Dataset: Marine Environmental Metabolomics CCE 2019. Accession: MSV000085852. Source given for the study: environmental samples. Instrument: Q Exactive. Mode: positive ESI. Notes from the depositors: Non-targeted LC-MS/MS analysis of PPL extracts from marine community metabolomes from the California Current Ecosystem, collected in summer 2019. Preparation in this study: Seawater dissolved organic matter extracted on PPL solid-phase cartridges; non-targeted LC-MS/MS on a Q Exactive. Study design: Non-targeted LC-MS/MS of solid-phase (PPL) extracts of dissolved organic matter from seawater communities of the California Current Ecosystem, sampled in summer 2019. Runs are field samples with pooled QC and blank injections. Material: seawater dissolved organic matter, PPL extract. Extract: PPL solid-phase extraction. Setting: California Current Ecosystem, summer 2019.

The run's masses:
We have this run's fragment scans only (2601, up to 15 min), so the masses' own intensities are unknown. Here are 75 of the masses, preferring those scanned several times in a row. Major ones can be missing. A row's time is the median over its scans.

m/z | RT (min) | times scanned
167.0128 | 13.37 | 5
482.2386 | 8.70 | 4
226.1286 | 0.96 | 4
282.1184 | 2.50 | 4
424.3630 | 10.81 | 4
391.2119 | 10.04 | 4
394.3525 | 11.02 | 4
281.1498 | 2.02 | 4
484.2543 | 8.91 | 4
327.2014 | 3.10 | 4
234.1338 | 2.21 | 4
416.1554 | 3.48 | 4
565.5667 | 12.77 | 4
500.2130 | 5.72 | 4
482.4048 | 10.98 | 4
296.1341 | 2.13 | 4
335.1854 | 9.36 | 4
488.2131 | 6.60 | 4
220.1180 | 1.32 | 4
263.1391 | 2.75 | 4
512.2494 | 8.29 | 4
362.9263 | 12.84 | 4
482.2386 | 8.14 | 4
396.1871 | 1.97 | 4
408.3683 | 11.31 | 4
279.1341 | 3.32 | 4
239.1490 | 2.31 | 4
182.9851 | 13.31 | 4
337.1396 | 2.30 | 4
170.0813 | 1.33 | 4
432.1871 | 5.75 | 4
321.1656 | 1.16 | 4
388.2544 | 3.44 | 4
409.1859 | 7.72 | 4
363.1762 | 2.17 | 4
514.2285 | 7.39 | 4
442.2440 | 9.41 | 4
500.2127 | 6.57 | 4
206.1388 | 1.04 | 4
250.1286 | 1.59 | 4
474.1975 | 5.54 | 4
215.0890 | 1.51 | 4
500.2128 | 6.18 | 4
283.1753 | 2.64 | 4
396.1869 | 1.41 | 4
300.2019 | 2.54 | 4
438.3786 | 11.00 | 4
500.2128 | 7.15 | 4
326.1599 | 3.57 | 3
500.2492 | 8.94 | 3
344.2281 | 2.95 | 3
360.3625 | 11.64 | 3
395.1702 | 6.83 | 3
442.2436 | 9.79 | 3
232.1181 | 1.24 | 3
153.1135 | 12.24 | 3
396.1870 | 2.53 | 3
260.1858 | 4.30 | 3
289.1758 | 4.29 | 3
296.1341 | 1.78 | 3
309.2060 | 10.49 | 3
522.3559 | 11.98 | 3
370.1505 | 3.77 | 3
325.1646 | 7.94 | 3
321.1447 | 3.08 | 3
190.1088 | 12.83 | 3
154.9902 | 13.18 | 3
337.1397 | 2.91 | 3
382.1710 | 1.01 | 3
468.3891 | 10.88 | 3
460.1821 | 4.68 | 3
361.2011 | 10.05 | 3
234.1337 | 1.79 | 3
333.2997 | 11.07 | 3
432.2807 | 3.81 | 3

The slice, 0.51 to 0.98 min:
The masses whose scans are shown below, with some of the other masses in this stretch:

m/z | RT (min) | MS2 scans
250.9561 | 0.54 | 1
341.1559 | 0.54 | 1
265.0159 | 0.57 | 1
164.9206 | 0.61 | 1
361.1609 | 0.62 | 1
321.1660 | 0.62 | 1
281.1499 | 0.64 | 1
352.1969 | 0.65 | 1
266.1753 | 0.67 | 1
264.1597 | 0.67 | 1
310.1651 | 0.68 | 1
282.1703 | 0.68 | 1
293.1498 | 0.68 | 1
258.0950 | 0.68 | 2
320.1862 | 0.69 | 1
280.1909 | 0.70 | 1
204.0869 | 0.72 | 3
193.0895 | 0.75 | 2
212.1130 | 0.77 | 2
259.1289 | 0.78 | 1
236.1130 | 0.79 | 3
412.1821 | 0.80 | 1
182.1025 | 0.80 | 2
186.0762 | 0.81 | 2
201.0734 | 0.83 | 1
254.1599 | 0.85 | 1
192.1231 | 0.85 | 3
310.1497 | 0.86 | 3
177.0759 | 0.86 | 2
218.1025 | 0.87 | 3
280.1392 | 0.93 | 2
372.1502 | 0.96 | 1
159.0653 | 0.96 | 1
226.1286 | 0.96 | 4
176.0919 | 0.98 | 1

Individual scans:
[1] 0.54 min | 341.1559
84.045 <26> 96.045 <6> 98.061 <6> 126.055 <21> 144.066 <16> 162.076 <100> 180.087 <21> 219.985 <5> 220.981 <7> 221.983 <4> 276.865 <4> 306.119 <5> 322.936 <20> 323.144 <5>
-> Ion C12H25N2O9+, likely [M+H]+ of C12H24N2O9; structure open. Confidence 0.99.
Assigned peaks: 323.144 C12H23N2O8+ (H2O lost); 306.119 C12H20NO8+ (H2O + NH3 lost); 180.087 C6H14NO5+; 162.076 C6H12NO4+; 144.066 C6H10NO3+; 126.055 C6H8NO2+; 98.061 C5H8NO+; 96.045 C5H6NO+; 84.045 C4H6NO+

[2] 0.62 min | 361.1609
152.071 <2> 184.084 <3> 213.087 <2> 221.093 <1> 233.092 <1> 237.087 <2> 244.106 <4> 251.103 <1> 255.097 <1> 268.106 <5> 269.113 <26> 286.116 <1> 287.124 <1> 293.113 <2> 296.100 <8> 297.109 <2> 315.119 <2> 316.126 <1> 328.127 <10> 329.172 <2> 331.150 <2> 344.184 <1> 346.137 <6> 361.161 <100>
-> Ion C15H25N2O8+, likely [M+H]+ of C15H24N2O8; structure open. Confidence 0.96.
Assigned peaks: 361.161 C15H25N2O8+ (precursor); 346.137 C14H22N2O8+•; 331.150 C14H23N2O7+ (CH2O lost); 328.127 C14H20N2O7+•; 315.119 C13H19N2O7+ (C2H6O lost); 297.109 C13H17N2O6+; 296.100 C13H16N2O6+•; 293.113 C14H17N2O5+; 287.124 C12H19N2O6+ (C3H6O2 lost); 269.113 C12H17N2O5+ (C3H8O3 lost); 268.106 C12H16N2O5+•; 255.097 C11H15N2O5+; 251.103 C12H15N2O4+; 244.106 C10H16N2O5+•; 233.092 C12H13N2O3+; 213.087 C9H13N2O4+; 184.084 C8H12N2O3+•; 152.071 C8H10NO2+

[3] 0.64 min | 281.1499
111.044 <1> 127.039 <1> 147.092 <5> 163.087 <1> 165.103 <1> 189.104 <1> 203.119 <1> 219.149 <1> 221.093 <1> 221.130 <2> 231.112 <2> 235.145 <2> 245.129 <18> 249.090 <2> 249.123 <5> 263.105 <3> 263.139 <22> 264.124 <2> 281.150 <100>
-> The ion is C14H21N2O4+. Confidence 0.99.
Assigned peaks: 281.150 C14H21N2O4+ (precursor); 264.124 C14H18NO4+ (NH3 lost); 263.139 C14H19N2O3+ (H2O lost); 245.129 C14H17N2O2+ (2 H2O lost); 235.145 C13H19N2O2+ (CH2O2 lost); 221.093 C11H13N2O3+ (C3H8O lost); 219.149 C13H19N2O+ (CH2O3 lost); 165.103 C9H13N2O+; 163.087 C9H11N2O+; 147.092 C9H11N2+; 127.039 C6H7O3+; 111.044 C6H7O2+

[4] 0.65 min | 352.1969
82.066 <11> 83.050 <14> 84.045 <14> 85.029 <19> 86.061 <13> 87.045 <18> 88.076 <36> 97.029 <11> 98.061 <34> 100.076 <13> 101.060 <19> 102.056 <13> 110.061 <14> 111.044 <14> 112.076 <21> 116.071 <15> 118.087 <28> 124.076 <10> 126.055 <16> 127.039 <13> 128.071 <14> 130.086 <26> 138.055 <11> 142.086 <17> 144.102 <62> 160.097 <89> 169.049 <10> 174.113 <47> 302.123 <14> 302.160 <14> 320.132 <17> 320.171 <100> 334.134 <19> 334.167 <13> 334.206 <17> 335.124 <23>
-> Ion C15H30NO8+, likely [M+H]+ of C15H29NO8; structure open. Confidence 0.94.
Assigned peaks: 320.171 C14H26NO7+ (CH4O lost); 302.160 C14H24NO6+; 174.113 C8H16NO3+; 169.049 C8H9O4+; 160.097 C7H14NO3+; 144.102 C7H14NO2+; 142.086 C7H12NO2+; 138.055 C7H8NO2+; 130.086 C6H12NO2+; 128.071 C6H10NO2+; 127.039 C6H7O3+; 126.055 C6H8NO2+; 124.076 C7H10NO+; 118.087 C5H12NO2+; 116.071 C5H10NO2+; 112.076 C6H10NO+; 111.044 C6H7O2+; 110.061 C6H8NO+; 102.056 C4H8NO2+; 101.060 C5H9O2+; 100.076 C5H10NO+; 98.061 C5H8NO+; 97.029 C5H5O2+; 88.076 C4H10NO+; 87.045 C4H7O2+; 86.061 C4H8NO+; 85.029 C4H5O2+; 84.045 C4H6NO+; 83.050 C5H7O+; 82.066 C5H8N+

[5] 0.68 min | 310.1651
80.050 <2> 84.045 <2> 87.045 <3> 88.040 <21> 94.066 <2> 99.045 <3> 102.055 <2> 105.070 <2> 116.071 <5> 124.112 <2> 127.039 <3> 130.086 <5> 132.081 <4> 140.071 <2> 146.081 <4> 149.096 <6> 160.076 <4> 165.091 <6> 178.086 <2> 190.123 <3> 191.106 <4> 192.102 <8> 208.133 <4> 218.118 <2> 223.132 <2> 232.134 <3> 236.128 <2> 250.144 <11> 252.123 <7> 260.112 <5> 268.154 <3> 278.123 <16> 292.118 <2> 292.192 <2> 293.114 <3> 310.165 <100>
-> The ion is C16H24NO5+. Confidence 0.97.
Assigned peaks: 310.165 C16H24NO5+ (precursor); 268.154 C14H22NO4+ (C2H2O lost); 252.123 C13H18NO4+ (C3H6O lost); 250.144 C14H20NO3+ (C2H4O2 lost); 236.128 C13H18NO3+ (C3H6O2 lost); 232.134 C14H18NO2+ (C2H6O3 lost); 223.132 C13H19O3+ (C3H5NO2 lost); 218.118 C13H16NO2+ (C3H8O3 lost); 208.133 C12H18NO2+; 192.102 C11H14NO2+; 191.106 C12H15O2+; 190.123 C12H16NO+; 178.086 C10H12NO2+; 165.091 C10H13O2+; 160.076 C10H10NO+; 149.096 C10H13O+; 146.081 C6H12NO3+; 140.071 C7H10NO2+; 132.081 C9H10N+; 130.086 C6H12NO2+; 127.039 C6H7O3+; 124.112 C8H14N+; 116.071 C5H10NO2+; 105.070 C8H9+; 102.055 C4H8NO2+; 99.045 C5H7O2+; 94.066 C6H8N+; 88.040 C3H6NO2+; 87.045 C4H7O2+; 84.045 C4H6NO+; 80.050 C5H6N+

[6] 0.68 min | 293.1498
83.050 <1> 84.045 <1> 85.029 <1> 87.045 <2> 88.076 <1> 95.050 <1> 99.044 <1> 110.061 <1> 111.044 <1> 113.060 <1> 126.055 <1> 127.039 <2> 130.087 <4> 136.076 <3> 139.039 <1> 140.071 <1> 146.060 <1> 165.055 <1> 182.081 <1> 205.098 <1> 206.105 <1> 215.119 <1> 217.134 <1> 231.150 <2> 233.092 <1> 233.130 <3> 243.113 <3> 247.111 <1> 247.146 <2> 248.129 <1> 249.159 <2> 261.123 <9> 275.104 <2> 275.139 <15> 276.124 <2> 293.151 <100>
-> The ion is C15H21N2O4+. Confidence 1.00.
Assigned peaks: 293.151 C15H21N2O4+ (precursor); 276.124 C15H18NO4+ (NH3 lost); 275.139 C15H19N2O3+ (H2O lost); 261.123 C14H17N2O3+ (CH4O lost); 248.129 C14H18NO3+ (CH3NO lost); 243.113 C14H15N2O2+; 233.130 C13H17N2O2+ (C2H4O2 lost); 233.092 C12H13N2O3+ (C3H8O lost); 231.150 C14H19N2O+ (CH2O3 lost); 217.134 C13H17N2O+ (C2H4O3 lost); 215.119 C13H15N2O+ (C2H6O3 lost); 205.098 C11H13N2O2+ (C4H8O2 lost); 182.081 C9H12NO3+; 165.055 C9H9O3+; 146.060 C9H8NO+; 140.071 C7H10NO2+; 139.039 C7H7O3+; 136.076 C8H10NO+; 130.087 C6H12NO2+; 127.039 C6H7O3+; 126.055 C6H8NO2+; 113.060 C6H9O2+; 111.044 C6H7O2+; 110.061 C6H8NO+; 99.044 C5H7O2+; 95.050 C6H7O+; 88.076 C4H10NO+; 87.045 C4H7O2+; 85.029 C4H5O2+; 84.045 C4H6NO+; 83.050 C5H7O+

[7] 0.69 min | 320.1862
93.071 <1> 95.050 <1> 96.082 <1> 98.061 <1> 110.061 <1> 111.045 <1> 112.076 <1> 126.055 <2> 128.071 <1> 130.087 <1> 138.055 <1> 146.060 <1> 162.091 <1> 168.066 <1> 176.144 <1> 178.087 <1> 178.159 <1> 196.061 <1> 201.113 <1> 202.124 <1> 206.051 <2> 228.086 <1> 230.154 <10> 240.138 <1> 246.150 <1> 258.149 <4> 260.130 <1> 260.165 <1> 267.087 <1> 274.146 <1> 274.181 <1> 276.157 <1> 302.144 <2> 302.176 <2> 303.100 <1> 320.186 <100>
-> Best ion formula, uncertain: C18H26NO4+. Confidence 0.67.
Assigned peaks: 320.186 C18H26NO4+ (precursor); 302.176 C18H24NO3+ (H2O lost); 274.181 C17H24NO2+ (CH2O2 lost); 260.165 C16H22NO2+ (C2H4O2 lost); 258.149 C16H20NO2+ (C2H6O2 lost); 240.138 C16H18NO+; 230.154 C15H20NO+ (C3H6O3 lost); 202.124 C13H16NO+; 201.113 C10H17O4+; 196.061 C9H10NO4+; 178.159 C12H20N+; 178.087 C10H12NO2+; 176.144 C12H18N+; 168.066 C8H10NO3+; 162.091 C10H12NO+; 146.060 C9H8NO+; 138.055 C7H8NO2+; 130.087 C6H12NO2+; 128.071 C6H10NO2+; 126.055 C6H8NO2+; 112.076 C6H10NO+; 111.045 C6H7O2+; 110.061 C6H8NO+; 98.061 C5H8NO+; 96.082 C6H10N+; 95.050 C6H7O+; 93.071 C7H9+

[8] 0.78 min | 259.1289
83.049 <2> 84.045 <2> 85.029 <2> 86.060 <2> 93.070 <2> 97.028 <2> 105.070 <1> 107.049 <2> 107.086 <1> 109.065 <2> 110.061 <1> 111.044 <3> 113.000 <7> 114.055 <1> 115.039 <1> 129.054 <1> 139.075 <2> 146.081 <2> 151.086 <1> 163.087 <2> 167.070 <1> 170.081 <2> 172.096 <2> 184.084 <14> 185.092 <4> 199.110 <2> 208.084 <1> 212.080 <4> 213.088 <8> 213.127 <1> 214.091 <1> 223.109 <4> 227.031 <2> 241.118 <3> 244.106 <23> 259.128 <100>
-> Ion C11H19N2O5+, likely [M+H]+ of C11H18N2O5; structure open. Confidence 0.94.
Assigned peaks: 259.128 C11H19N2O5+ (precursor); 244.106 C10H16N2O5+•; 241.118 C11H17N2O4+ (H2O lost); 213.088 C9H13N2O4+ (C2H6O lost); 212.080 C9H12N2O4+•; 185.092 C8H13N2O3+ (C3H6O2 lost); 184.084 C8H12N2O3+•; 172.096 C8H14NO3+ (C3H5NO2 lost); 170.081 C8H12NO3+ (C3H7NO2 lost); 167.070 C9H11O3+ (C2H8N2O2 lost); 163.087 C9H11N2O+; 151.086 C8H11N2O+; 146.081 C6H12NO3+; 139.075 C8H11O2+; 129.054 C6H9O3+; 115.039 C5H7O3+; 114.055 C5H8NO2+; 111.044 C6H7O2+; 110.061 C6H8NO+; 109.065 C7H9O+; 107.086 C8H11+; 107.049 C7H7O+; 105.070 C8H9+; 97.028 C5H5O2+; 93.070 C7H9+; 86.060 C4H8NO+; 85.029 C4H5O2+; 84.045 C4H6NO+; 83.049 C5H7O+

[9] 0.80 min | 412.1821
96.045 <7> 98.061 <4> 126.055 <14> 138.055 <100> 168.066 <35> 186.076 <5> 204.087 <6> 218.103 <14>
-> Ion C16H30NO11+, likely [M+H]+ of C16H29NO11; structure open. Confidence 0.94.
Possible structures for C16H29NO11 [M+H]+ (probability): 19% CCOC1OC(CO)C(O)C(OC2OC(CO)C(O)C(O)C2O)C1NC(C)=O (in silico); 81% other
Assigned peaks: 218.103 C9H16NO5+; 204.087 C8H14NO5+; 186.076 C8H12NO4+; 168.066 C8H10NO3+; 138.055 C7H8NO2+; 126.055 C6H8NO2+; 98.061 C5H8NO+; 96.045 C5H6NO+

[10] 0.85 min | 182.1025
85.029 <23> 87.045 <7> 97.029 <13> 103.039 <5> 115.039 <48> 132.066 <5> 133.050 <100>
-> Ion C6H16NO5+, likely [M+NH4]+ of C6H12O5; structure open. Confidence 0.98. Class: Organooxygen compounds.
Possible structures for C6H12O5 [M+NH4]+ (probability): 23% Methyl alpha-arabinofuranoside, COC1OC(CO)C(O)C1O; 21% COC1OCC(O)C(O)C1O; 3% 2-(hydroxymethyl)-2-methoxyoxolane-3,4-diol, COC1(CO)OCC(O)C1O; 3% 4-(hydroxymethyl)-2-methoxyoxolane-3,4-diol, COC1OCC(O)(CO)C1O (in silico); 50% other
Assigned peaks: 133.050 C5H9O4+; 115.039 C5H7O3+; 103.039 C4H7O3+; 97.029 C5H5O2+; 87.045 C4H7O2+; 85.029 C4H5O2+

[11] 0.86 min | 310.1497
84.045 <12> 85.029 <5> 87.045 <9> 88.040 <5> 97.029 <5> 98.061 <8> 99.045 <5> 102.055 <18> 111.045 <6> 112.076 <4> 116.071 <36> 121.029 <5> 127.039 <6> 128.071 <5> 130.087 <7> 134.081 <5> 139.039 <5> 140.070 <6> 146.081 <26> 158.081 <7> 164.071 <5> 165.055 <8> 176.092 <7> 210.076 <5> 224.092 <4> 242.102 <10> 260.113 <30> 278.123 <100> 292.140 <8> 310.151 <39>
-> The ion is C12H24NO8+. Confidence 1.00.
Assigned peaks: 310.151 C12H24NO8+ (precursor); 292.140 C12H22NO7+ (H2O lost); 278.123 C11H20NO7+ (CH4O lost); 260.113 C11H18NO6+; 242.102 C11H16NO5+; 224.092 C11H14NO4+; 210.076 C10H12NO4+; 176.092 C7H14NO4+; 165.055 C9H9O3+; 164.071 C9H10NO2+; 158.081 C7H12NO3+; 146.081 C6H12NO3+; 140.070 C7H10NO2+; 139.039 C7H7O3+; 134.081 C5H12NO3+; 130.087 C6H12NO2+; 128.071 C6H10NO2+; 127.039 C6H7O3+; 121.029 C7H5O2+; 116.071 C5H10NO2+; 112.076 C6H10NO+; 111.045 C6H7O2+; 102.055 C4H8NO2+; 99.045 C5H7O2+; 98.061 C5H8NO+; 97.029 C5H5O2+; 88.040 C3H6NO2+; 87.045 C4H7O2+; 85.029 C4H5O2+; 84.045 C4H6NO+

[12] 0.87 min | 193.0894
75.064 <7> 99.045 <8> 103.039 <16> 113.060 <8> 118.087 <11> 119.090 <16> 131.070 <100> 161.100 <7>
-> Ion C8H17O3S+, likely [M]+ of C8H17O3S; structure open. Confidence 0.71.
Possible structures for C8H17O3S [M]+ (probability): 14% COC(=O)CC(O)CC[S+](C)C (in silico); 86% other
Assigned peaks: 131.070 C6H11O3+ (C2H6S lost); 113.060 C6H9O2+; 103.039 C4H7O3+ (C4H10S lost); 99.045 C5H7O2+

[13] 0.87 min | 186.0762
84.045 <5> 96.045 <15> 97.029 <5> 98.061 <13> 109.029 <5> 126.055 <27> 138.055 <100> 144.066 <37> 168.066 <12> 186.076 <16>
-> The ion is C8H12NO4+. Confidence 1.00. Class: Organooxygen compounds. Possibly formed in the source.
Assigned peaks: 186.076 C8H12NO4+ (precursor); 168.066 C8H10NO3+ (H2O lost); 144.066 C6H10NO3+ (C2H2O lost); 138.055 C7H8NO2+ (CH4O2 lost); 126.055 C6H8NO2+ (C2H4O2 lost); 109.029 C6H5O2+ (C2H7NO2 lost); 98.061 C5H8NO+ (C3H4O3 lost); 97.029 C5H5O2+ (C3H7NO2 lost); 96.045 C5H6NO+ (C3H6O3 lost); 84.045 C4H6NO+

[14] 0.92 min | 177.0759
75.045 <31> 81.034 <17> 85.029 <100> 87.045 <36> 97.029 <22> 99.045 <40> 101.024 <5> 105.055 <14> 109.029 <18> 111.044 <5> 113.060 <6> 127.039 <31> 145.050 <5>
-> The ion is C7H13O5+. Possibly formed in the source. Confidence 1.00.
Assigned peaks: 145.050 C6H9O4+ (CH4O lost); 127.039 C6H7O3+; 113.060 C6H9O2+ (CH2O2 + H2O lost); 111.044 C6H7O2+; 109.029 C6H5O2+; 105.055 C4H9O3+ (C3H4O2 lost); 101.024 C4H5O3+ (C3H8O2 lost); 99.045 C5H7O2+ (C2H6O3 lost); 97.029 C5H5O2+; 87.045 C4H7O2+ (C3H6O3 lost); 85.029 C4H5O2+ (C3H8O3 lost); 81.034 C5H5O+; 75.045 C3H7O2+

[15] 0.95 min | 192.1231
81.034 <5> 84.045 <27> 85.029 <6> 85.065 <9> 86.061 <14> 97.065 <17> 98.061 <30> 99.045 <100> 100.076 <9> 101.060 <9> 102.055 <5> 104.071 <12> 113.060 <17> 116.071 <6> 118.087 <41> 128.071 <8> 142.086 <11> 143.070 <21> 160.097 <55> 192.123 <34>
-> The ion is C8H18NO4+. Confidence 1.00.
Assigned peaks: 192.123 C8H18NO4+ (precursor); 160.097 C7H14NO3+ (CH4O lost); 143.070 C7H11O3+; 142.086 C7H12NO2+; 128.071 C6H10NO2+; 118.087 C5H12NO2+ (C3H6O2 lost); 116.071 C5H10NO2+ (C3H8O2 lost); 113.060 C6H9O2+; 104.071 C4H10NO2+ (C4H8O2 lost); 102.055 C4H8NO2+ (C4H10O2 lost); 101.060 C5H9O2+ (C3H9NO2 lost); 100.076 C5H10NO+ (C3H8O3 lost); 99.045 C5H7O2+; 98.061 C5H8NO+; 97.065 C6H9O+; 86.061 C4H8NO+; 85.065 C5H9O+; 85.029 C4H5O2+; 84.045 C4H6NO+; 81.034 C5H5O+

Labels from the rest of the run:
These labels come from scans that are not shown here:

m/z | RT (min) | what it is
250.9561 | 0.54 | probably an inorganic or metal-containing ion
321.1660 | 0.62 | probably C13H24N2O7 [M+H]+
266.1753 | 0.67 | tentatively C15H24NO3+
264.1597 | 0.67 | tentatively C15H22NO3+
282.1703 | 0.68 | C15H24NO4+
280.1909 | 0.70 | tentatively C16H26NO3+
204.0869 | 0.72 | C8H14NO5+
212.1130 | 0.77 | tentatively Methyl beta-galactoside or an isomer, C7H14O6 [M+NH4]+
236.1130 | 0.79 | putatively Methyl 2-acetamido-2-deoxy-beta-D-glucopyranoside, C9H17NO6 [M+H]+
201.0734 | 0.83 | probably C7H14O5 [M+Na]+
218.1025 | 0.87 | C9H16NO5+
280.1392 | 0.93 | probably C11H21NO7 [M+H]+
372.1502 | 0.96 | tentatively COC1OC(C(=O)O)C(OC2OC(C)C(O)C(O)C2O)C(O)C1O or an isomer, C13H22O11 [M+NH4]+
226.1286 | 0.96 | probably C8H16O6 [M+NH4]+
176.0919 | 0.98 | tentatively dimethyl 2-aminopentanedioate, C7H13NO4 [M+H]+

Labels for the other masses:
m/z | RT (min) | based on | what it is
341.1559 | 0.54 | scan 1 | probably C12H24N2O9 [M+H]+
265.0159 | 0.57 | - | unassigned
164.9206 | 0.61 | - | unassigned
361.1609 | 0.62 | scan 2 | probably C15H24N2O8 [M+H]+
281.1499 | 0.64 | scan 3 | C14H21N2O4+
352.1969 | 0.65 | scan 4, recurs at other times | probably C15H29NO8 [M+H]+ (perhaps background, or a peak's tail)
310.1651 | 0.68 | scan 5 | C16H24NO5+
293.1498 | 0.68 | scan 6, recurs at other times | C15H21N2O4+ (perhaps background, or a peak's tail)
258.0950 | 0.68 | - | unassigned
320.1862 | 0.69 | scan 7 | tentatively C18H26NO4+
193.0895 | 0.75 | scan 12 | probably C8H17O3S [M]+
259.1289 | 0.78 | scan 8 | probably C11H18N2O5 [M+H]+
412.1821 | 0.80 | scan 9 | probably C16H29NO11 [M+H]+
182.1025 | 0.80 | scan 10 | probably C6H12O5 [M+NH4]+
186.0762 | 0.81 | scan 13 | C8H12NO4+
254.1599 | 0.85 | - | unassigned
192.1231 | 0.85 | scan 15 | C8H18NO4+
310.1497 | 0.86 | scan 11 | C12H24NO8+
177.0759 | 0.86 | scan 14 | C7H13O5+
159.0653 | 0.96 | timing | probably [M+H-NH3]+ of the molecule that gives 176.0919 (tentatively dimethyl 2-aminopentanedioate)

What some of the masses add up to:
- At 0.98 min, 2 masses probably come from one molecule, tentatively dimethyl 2-aminopentanedioate (C7H13NO4): 176.0919 [M+H]+ and 159.0653 [M+H-NH3]+.